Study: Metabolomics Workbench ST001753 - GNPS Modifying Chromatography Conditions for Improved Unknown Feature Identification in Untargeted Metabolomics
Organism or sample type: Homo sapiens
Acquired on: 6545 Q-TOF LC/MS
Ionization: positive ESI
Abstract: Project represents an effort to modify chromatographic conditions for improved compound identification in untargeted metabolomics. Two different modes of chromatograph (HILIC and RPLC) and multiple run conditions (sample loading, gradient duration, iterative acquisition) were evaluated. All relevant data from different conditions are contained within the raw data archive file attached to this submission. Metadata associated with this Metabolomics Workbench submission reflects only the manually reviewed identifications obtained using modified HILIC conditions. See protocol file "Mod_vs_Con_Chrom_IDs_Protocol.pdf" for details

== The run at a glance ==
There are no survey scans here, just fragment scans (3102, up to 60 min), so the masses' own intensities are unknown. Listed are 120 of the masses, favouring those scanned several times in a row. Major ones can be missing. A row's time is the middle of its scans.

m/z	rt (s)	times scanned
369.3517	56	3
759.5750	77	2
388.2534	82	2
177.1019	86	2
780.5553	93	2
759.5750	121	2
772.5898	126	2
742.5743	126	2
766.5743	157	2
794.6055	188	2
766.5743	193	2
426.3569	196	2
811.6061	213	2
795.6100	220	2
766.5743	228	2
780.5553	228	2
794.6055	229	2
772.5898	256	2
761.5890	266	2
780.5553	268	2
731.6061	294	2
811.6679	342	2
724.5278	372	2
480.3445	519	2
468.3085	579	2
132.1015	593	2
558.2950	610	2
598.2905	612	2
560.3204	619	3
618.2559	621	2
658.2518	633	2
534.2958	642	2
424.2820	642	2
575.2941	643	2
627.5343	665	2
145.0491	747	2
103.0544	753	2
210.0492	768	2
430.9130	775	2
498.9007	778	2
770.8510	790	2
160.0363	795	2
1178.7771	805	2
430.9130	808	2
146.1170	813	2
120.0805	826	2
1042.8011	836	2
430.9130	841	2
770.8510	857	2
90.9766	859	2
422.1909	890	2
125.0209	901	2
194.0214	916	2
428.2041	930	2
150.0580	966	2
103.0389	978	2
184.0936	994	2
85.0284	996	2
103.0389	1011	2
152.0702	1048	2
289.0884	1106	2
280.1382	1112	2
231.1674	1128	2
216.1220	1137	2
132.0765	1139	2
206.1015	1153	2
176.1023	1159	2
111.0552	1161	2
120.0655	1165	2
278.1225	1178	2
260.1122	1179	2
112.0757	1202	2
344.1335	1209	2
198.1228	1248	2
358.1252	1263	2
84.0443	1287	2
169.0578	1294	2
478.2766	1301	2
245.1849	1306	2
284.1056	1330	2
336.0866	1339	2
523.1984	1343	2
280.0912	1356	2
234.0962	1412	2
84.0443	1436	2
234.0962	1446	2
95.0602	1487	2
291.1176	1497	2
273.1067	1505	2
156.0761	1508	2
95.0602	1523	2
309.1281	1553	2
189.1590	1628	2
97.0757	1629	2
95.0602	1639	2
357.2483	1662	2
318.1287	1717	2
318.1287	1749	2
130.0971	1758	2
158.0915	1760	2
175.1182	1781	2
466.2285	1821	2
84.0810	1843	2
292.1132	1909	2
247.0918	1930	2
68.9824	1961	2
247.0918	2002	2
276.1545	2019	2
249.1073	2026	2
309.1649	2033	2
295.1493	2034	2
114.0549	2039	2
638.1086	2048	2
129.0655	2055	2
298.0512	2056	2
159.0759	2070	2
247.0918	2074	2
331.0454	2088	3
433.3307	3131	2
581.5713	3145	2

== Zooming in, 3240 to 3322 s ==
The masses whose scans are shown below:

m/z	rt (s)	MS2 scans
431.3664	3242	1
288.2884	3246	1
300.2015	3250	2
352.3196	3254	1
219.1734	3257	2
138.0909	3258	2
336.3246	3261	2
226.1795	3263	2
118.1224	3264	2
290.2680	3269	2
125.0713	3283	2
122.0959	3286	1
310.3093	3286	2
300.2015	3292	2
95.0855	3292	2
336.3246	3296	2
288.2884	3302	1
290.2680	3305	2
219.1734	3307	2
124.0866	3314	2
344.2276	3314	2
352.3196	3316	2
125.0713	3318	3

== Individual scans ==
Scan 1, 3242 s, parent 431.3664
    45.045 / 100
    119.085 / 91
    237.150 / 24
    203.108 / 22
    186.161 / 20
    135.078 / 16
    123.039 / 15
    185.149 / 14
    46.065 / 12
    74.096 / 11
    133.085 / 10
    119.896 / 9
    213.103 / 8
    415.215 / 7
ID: Small ions: 74.096 C4H12N+, 46.065 C2H8N+.

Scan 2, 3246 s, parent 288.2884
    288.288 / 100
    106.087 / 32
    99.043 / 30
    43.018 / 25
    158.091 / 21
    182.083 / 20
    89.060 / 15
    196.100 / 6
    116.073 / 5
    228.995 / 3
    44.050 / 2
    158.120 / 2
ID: Ion formula probably C17H38NO2+.

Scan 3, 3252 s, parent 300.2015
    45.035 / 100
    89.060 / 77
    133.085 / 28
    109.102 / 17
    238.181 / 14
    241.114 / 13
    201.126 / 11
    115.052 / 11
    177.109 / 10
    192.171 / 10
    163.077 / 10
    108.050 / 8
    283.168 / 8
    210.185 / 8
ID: [M+NH4]+ of C12H26O7, probably Hexaethylene glycol, OCCOCCOCCOCCOCCOCCO. (p = 0.86).
Peaks: m/z 45.035 C2H5O+; m/z 89.060 C4H9O2+; m/z 109.102 C8H13+; m/z 133.085 C6H13O3+
Ranked candidates for C12H26O7 [M+NH4]+: Hexaethylene glycol, OCCOCCOCCOCCOCCOCCO 0.86; none of these 0.14

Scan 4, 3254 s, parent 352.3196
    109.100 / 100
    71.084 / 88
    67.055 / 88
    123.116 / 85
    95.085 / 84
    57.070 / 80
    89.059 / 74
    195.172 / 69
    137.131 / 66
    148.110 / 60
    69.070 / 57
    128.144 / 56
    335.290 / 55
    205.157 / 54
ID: Ion formula probably C22H42NO2+.

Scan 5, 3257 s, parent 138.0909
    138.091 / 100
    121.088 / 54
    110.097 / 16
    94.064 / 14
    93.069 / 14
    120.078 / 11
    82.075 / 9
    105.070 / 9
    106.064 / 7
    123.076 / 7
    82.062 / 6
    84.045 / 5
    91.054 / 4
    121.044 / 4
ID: Likely formula C8H11NO ([M+H]+, ion C8H12NO+). (p = 0.89).
Peaks: m/z 84.045 C4H6NO+ loss of C4H6; m/z 91.054 C7H7+ loss of CH5NO; m/z 93.069 C7H9+ loss of CH3NO; m/z 94.064 C6H8N+ loss of C2H4O; m/z 106.064 C7H8N+ loss of CH4O; m/z 110.097 C7H12N+ loss of CO; m/z 138.091 C8H12NO+ (precursor)
Ranked candidates for C8H11NO [M+H]+: 2-amino-3,6-dimethylcyclohexa-2,4-dien-1-one, CC1=C(N)C(=O)C(C)C=C1 0.04; N-methyl-N-(2-methylphenyl)hydroxylamine, Cc1ccccc1N(C)O 0.03; N-(2-cyclohexa-1,5-dien-1-ylethylidene)hydroxylamine, ON=CCC1=CCCC=C1 0.03; none of these 0.90

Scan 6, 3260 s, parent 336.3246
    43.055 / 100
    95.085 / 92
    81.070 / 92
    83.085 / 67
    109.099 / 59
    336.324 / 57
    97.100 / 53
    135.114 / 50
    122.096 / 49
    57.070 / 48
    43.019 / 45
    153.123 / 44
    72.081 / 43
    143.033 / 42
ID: Ion formula probably C22H42NO+. (p = 0.55).
Peaks: m/z 43.019 C2H3O+; m/z 43.055 C3H7+; m/z 57.070 C4H9+; m/z 72.081 C4H10N+; m/z 81.070 C6H9+; m/z 83.085 C6H11+; m/z 95.085 C7H11+; m/z 97.100 C7H13+; m/z 122.096 C8H12N+; m/z 336.324 C22H42NO+ (precursor)

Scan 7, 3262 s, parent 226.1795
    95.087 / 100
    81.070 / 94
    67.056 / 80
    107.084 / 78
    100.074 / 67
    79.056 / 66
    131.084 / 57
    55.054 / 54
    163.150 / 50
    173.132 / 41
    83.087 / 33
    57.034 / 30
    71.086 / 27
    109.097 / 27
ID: Ion formula probably C13H24NO2+. A better scan would help confirm this. Some main peaks are unassigned, so the spectrum may be mixed.

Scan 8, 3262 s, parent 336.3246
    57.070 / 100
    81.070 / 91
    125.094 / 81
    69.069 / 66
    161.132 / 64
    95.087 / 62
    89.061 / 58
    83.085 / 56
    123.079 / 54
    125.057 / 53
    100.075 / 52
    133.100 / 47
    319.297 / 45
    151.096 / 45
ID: Ion formula probably C22H42NO+. (p = 0.79).
Peaks: m/z 57.070 C4H9+; m/z 69.069 C5H9+; m/z 81.070 C6H9+; m/z 83.085 C6H11+; m/z 95.087 C7H11+; m/z 100.075 C5H10NO+; m/z 123.079 C8H11O+; m/z 133.100 C10H13+; m/z 161.132 C12H17+; m/z 319.297 C22H39O+ loss of NH3

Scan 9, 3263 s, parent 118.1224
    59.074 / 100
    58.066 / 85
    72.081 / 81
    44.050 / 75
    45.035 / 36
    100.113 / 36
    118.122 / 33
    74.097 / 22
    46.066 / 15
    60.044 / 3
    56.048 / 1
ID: [M+H]+ of C6H15NO, probably N,N-Diethylethanolamine, CCN(CC)CCO. (p = 0.80).
Peaks: m/z 44.050 C2H6N+ loss of C4H10O; m/z 45.035 C2H5O+ loss of C4H11N; m/z 46.066 C2H8N+ loss of C4H8O; m/z 58.066 C3H8N+ loss of C3H8O; m/z 72.081 C4H10N+ loss of C2H6O; m/z 74.097 C4H12N+ loss of C2H4O; m/z 100.113 C6H14N+ loss of H2O; m/z 118.122 C6H16NO+ (precursor)
Ranked candidates for C6H15NO [M+H]+: N,N-Diethylethanolamine, CCN(CC)CCO 0.80; none of these 0.20

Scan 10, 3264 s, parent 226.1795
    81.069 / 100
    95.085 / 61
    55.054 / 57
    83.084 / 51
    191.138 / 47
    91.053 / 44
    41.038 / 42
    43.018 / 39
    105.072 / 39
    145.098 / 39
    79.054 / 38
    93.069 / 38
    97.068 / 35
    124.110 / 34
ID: Ion formula probably C13H24NO2+. (p = 0.84).
Peaks: m/z 41.038 C3H5+ loss of C10H19NO2; m/z 43.018 C2H3O+ loss of C11H21NO; m/z 55.054 C4H7+ loss of C9H17NO2; m/z 79.054 C6H7+ loss of C7H17NO2; m/z 81.069 C6H9+ loss of C7H15NO2; m/z 83.084 C6H11+ loss of C7H13NO2; m/z 91.053 C7H7+; m/z 93.069 C7H9+ loss of C6H15NO2; m/z 95.085 C7H11+ loss of C6H13NO2

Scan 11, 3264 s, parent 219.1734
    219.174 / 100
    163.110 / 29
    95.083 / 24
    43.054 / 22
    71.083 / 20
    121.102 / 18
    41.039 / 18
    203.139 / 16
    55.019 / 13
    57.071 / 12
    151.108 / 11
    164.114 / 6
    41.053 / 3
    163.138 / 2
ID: Ion formula probably C15H23O+. A better scan would help confirm this.

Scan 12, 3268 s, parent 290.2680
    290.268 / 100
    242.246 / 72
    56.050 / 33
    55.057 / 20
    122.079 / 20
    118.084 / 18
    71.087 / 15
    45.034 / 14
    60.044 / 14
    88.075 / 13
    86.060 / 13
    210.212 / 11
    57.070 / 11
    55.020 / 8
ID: Ion formula probably C16H36NO3+. (p = 0.54).
Peaks: m/z 45.034 C2H5O+; m/z 56.050 C3H6N+; m/z 57.070 C4H9+; m/z 60.044 C2H6NO+; m/z 86.060 C4H8NO+; m/z 88.075 C4H10NO+; m/z 242.246 C15H32NO+ loss of CH4O2; m/z 290.268 C16H36NO3+ (precursor)

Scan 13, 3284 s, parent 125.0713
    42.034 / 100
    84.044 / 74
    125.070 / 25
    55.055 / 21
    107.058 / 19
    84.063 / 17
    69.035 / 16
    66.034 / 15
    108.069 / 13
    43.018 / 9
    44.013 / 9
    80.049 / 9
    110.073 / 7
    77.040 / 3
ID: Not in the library, but it fragments like 2,3,5-Trimethylpyrazine (Cc1cnc(C)c(C)n1) offset by +1.9793 = +O -CH2. Likely C6H8N2O, observed as [M+H]+. The scaffold is a hypothesis.
Peaks: m/z 42.034 C2H4N+ loss of C4H5NO; m/z 43.018 C2H3O+ loss of C4H6N2; m/z 44.013 CH2NO+ loss of C5H7N; m/z 55.055 C4H7+ loss of C2H2N2O; m/z 66.034 C4H4N+ loss of C2H5NO; m/z 80.049 C5H6N+ loss of CH3NO; m/z 84.044 C4H6NO+ loss of C2H3N; m/z 125.070 C6H9N2O+ (precursor)

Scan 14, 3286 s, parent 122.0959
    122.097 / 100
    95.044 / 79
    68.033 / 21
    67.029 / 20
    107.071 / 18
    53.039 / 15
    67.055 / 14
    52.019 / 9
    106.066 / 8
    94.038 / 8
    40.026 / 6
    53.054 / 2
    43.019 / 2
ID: Likely formula C8H11N ([M+H]+, ion C8H12N+).

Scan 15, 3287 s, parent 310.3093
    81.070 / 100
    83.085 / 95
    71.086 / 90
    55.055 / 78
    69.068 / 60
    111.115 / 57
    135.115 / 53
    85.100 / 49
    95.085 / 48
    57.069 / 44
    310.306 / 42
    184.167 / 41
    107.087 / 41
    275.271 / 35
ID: Tentatively the lipid FA 20:1 amide (C20H39NO, [M+H]+). (p = 0.56).
Peaks: m/z 55.055 C4H7+; m/z 57.069 C4H9+; m/z 71.086 C5H11+; m/z 81.070 C6H9+; m/z 83.085 C6H11+; m/z 85.100 C6H13+; m/z 95.085 C7H11+; m/z 111.115 C8H15+ loss of C12H25NO; m/z 275.271 C20H35+ loss of H2O + NH3

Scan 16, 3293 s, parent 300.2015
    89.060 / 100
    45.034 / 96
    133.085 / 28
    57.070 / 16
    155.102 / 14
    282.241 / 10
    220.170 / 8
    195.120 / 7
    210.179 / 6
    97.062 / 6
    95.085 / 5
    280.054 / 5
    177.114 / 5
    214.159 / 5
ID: [M+NH4]+ of C12H26O7, probably Hexaethylene glycol, OCCOCCOCCOCCOCCOCCO. (p = 0.88).
Peaks: m/z 45.034 C2H5O+; m/z 57.070 C4H9+; m/z 89.060 C4H9O2+; m/z 95.085 C7H11+; m/z 133.085 C6H13O3+
Ranked candidates for C12H26O7 [M+NH4]+: Hexaethylene glycol, OCCOCCOCCOCCOCCOCCO 0.88; none of these 0.12

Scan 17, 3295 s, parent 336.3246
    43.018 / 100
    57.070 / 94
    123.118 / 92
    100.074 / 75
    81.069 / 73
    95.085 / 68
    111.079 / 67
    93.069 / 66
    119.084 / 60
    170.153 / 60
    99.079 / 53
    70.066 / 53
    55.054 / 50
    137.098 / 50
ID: Ion formula probably C22H42NO+. The call may need more than this one scan. (p = 0.62).
Peaks: m/z 43.018 C2H3O+; m/z 55.054 C4H7+; m/z 57.070 C4H9+; m/z 70.066 C4H8N+; m/z 81.069 C6H9+; m/z 93.069 C7H9+; m/z 95.085 C7H11+; m/z 99.079 C6H11O+; m/z 100.074 C5H10NO+; m/z 111.079 C7H11O+; m/z 119.084 C9H11+; m/z 170.153 C10H20NO+ loss of C12H22

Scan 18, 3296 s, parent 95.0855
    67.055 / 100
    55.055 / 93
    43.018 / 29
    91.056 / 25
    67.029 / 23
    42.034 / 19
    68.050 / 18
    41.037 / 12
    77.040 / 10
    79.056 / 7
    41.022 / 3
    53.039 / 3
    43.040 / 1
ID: Ion formula probably C7H11+. A better scan would help confirm this. (p = 0.86).
Peaks: m/z 41.037 C3H5+ loss of C4H6; m/z 55.055 C4H7+ loss of C3H4; m/z 67.055 C5H7+ loss of C2H4

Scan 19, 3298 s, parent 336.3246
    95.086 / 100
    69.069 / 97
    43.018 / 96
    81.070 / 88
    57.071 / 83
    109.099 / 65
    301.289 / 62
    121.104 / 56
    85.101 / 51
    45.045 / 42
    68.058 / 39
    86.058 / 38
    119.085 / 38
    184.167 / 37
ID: Ion formula probably C22H42NO+. The call may need more than this one scan. (p = 0.59).
Peaks: m/z 43.018 C2H3O+; m/z 57.071 C4H9+; m/z 69.069 C5H9+; m/z 81.070 C6H9+; m/z 85.101 C6H13+; m/z 95.086 C7H11+; m/z 119.085 C9H11+; m/z 301.289 C22H37+ loss of H2O + NH3

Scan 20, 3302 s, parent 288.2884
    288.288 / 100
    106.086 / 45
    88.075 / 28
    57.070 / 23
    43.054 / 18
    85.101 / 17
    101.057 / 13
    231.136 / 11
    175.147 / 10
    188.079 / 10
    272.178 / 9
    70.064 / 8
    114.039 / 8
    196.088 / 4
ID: Candidate ion formulas, none certain: C17H38NO2+, score 0.69. The first would be C17H37NO2 as [M+H]+. Assuming C17H38NO2+: fragment formulas: 106.086 C4H12NO2+, 88.075 C4H10NO+, 85.101 C6H13+, 70.064 C4H8N+, 57.070 C4H9+, 43.054 C3H7+.

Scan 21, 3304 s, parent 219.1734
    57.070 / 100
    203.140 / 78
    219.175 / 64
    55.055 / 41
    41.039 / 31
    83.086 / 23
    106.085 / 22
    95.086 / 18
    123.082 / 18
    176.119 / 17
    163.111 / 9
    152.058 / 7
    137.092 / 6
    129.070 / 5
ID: Ion formula probably C15H23O+. (p = 0.78).
Peaks: m/z 41.039 C3H5+ loss of C12H18O; m/z 55.055 C4H7+ loss of C11H16O; m/z 57.070 C4H9+ loss of C11H14O; m/z 83.086 C6H11+ loss of C9H12O; m/z 95.086 C7H11+ loss of C8H12O; m/z 163.111 C11H15O+ loss of C4H8; m/z 219.175 C15H23O+ (precursor)

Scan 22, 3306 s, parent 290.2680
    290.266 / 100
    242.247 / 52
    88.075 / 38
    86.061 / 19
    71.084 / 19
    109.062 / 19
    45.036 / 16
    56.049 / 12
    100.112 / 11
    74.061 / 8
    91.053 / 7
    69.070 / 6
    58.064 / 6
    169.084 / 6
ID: Candidate ion formulas, none certain: C16H36NO3+, score 0.82. Assuming C16H36NO3+: assigned ions: 242.247 C15H32NO+, 100.112 C6H14N+, 91.053 C7H7+, 88.075 C4H10NO+, 86.061 C4H8NO+, 74.061 C3H8NO+, 71.084 C5H11+, 69.070 C5H9+, 58.064 C3H8N+, 56.049 C3H6N+.

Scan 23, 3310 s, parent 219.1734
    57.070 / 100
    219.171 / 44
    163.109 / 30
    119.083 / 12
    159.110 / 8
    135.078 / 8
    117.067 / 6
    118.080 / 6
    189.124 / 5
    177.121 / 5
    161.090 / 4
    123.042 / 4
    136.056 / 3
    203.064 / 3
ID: Likely formula C15H22O ([M+H]+, ion C15H23O+). A better scan would help confirm this. (p = 0.71).
Peaks: m/z 57.070 C4H9+ loss of C11H14O
Ranked candidates: 3,5-Di-tert-butylbenzaldehyde, CC(C)(C)c1cc(C=O)cc(C(C)(C)C)c1 as [M+H]+ 0.25; 3,5-Di-tert-butyl-4-hydroxybenzyl alcohol, CC(C)(C)c1cc(CO)cc(C(C)(C)C)c1O as [M+H-H2O]+ 0.06; none of these 0.69

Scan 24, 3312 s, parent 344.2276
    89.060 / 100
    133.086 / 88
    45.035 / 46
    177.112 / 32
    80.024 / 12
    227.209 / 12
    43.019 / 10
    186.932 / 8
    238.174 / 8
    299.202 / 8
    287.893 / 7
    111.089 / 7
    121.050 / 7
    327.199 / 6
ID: [M+NH4]+ of C14H30O8; probably heptaethylene glycol, OCCOCCOCCOCCOCCOCCOCCO or a near isomer. (p = 0.85).
Peaks: m/z 43.019 C2H3O+; m/z 45.035 C2H5O+; m/z 89.060 C4H9O2+; m/z 121.050 C4H9O4+; m/z 133.086 C6H13O3+; m/z 177.112 C8H17O4+; m/z 327.199 C14H31O8+ loss of NH3
Ranked candidates for C14H30O8 [M+NH4]+: heptaethylene glycol, OCCOCCOCCOCCOCCOCCOCCO 0.43; none of these 0.57

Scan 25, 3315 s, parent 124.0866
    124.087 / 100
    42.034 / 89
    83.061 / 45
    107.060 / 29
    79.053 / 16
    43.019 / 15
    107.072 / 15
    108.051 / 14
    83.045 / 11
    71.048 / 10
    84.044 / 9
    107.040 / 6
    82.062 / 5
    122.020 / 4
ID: The ion is C6H10N3+. (p = 1.00).
Peaks: m/z 42.034 C2H4N+ loss of C4H6N2; m/z 83.061 C4H7N2+ loss of C2H3N; m/z 107.060 C6H7N2+ loss of NH3; m/z 124.087 C6H10N3+ (precursor)

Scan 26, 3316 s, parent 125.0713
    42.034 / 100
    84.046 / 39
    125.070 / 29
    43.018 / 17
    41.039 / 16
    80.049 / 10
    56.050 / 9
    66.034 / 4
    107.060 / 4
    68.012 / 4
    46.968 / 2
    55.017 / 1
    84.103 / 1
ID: Ion formula probably C6H9N2O+. A better scan would help confirm this. (p = 0.87).
Peaks: m/z 41.039 C3H5+ loss of C3H4N2O; m/z 42.034 C2H4N+ loss of C4H5NO; m/z 43.018 C2H3O+ loss of C4H6N2; m/z 56.050 C3H6N+ loss of C3H3NO; m/z 66.034 C4H4N+ loss of C2H5NO; m/z 80.049 C5H6N+ loss of CH3NO; m/z 84.046 C4H6NO+ loss of C2H3N; m/z 107.060 C6H7N2+ loss of H2O; m/z 125.070 C6H9N2O+ (precursor)

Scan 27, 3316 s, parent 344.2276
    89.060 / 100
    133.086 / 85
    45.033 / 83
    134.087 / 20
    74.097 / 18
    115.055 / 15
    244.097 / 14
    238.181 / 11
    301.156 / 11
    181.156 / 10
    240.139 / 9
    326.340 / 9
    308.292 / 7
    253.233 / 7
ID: [M+NH4]+ of C14H30O8; probably heptaethylene glycol, OCCOCCOCCOCCOCCOCCOCCO or a near isomer. (p = 0.82).
Peaks: m/z 45.033 C2H5O+; m/z 89.060 C4H9O2+; m/z 115.055 C9H7+; m/z 133.086 C6H13O3+
Ranked candidates for C14H30O8 [M+NH4]+: heptaethylene glycol, OCCOCCOCCOCCOCCOCCOCCO 0.42; none of these 0.58

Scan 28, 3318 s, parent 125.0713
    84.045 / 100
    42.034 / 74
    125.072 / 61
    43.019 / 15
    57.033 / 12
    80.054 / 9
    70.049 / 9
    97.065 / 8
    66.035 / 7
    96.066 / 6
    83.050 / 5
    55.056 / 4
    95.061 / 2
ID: The ion is C6H9N2O+. (p = 0.91).
Peaks: m/z 42.034 C2H4N+ loss of C4H5NO; m/z 43.019 C2H3O+ loss of C4H6N2; m/z 57.033 C3H5O+ loss of C3H4N2; m/z 66.035 C4H4N+ loss of C2H5NO; m/z 83.050 C5H7O+ loss of CH2N2; m/z 84.045 C4H6NO+ loss of C2H3N; m/z 125.072 C6H9N2O+ (precursor)

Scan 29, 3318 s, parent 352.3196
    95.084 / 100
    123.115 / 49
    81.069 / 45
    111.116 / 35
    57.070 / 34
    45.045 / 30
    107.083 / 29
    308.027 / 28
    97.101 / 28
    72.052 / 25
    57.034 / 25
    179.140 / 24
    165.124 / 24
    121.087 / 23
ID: The ion is C22H42NO2+. (p = 0.95).
Peaks: m/z 57.034 C3H5O+; m/z 57.070 C4H9+; m/z 81.069 C6H9+; m/z 95.084 C7H11+; m/z 97.101 C7H13+; m/z 111.116 C8H15+; m/z 123.115 C9H15+

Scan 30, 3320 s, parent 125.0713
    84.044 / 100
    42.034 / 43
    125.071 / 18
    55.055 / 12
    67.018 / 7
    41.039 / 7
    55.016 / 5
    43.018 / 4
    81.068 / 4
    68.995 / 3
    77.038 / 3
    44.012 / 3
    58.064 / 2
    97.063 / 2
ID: The ion is C6H9N2O+. (p = 0.91).
Peaks: m/z 41.039 C3H5+ loss of C3H4N2O; m/z 42.034 C2H4N+ loss of C4H5NO; m/z 43.018 C2H3O+ loss of C4H6N2; m/z 55.016 C3H3O+ loss of C3H6N2; m/z 55.055 C4H7+ loss of C2H2N2O; m/z 67.018 C4H3O+ loss of C2H6N2; m/z 84.044 C4H6NO+ loss of C2H3N; m/z 125.071 C6H9N2O+ (precursor)

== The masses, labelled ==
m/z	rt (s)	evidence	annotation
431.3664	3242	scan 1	unassigned
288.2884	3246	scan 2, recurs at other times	tentatively C17H38NO2+ (perhaps background, or a peak's tail)
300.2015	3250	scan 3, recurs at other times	likely Hexaethylene glycol, C12H26O7 [M+NH4]+, usually a lab contaminant (perhaps background, or a peak's tail)
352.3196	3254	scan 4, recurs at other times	tentatively C22H42NO2+ (perhaps background, or a peak's tail)
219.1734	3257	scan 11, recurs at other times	tentatively C15H23O+ (perhaps background, or a peak's tail)
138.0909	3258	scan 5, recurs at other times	probably C8H11NO [M+H]+ (perhaps background, or a peak's tail)
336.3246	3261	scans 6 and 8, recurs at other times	tentatively C22H42NO+ (perhaps background, or a peak's tail)
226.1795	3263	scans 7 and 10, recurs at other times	tentatively C13H24NO2+ (the spectrum may be mixed) (perhaps background, or a peak's tail)
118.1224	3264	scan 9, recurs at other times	likely N,N-Diethylethanolamine, C6H15NO [M+H]+, usually a lab contaminant (perhaps background, or a peak's tail)
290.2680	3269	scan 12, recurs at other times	tentatively C16H36NO3+ (perhaps background, or a peak's tail)
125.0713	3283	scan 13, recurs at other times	probably C6H8N2O [M+H]+ (perhaps background, or a peak's tail)
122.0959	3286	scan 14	probably C8H11N [M+H]+
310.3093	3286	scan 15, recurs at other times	tentatively FA 20:1 amide, C20H39NO [M+H]+ (perhaps background, or a peak's tail)
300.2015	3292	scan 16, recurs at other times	likely Hexaethylene glycol, C12H26O7 [M+NH4]+, usually a lab contaminant (perhaps background, or a peak's tail)
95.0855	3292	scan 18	tentatively C7H11+
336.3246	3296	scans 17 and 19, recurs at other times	tentatively C22H42NO+ (perhaps background, or a peak's tail)
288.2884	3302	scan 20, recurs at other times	unassigned (perhaps background, or a peak's tail)
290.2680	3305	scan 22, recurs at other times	unassigned (perhaps background, or a peak's tail)
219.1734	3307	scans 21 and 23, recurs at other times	probably C15H22O [M+H]+ (perhaps background, or a peak's tail)
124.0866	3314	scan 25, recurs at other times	C6H10N3+ (perhaps background, or a peak's tail)
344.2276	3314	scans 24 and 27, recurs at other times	likely heptaethylene glycol or an isomer, C14H30O8 [M+NH4]+, usually a lab contaminant (perhaps background, or a peak's tail)
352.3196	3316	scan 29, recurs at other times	C22H42NO2+ (perhaps background, or a peak's tail)
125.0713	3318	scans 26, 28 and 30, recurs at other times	tentatively C6H9N2O+ (perhaps background, or a peak's tail)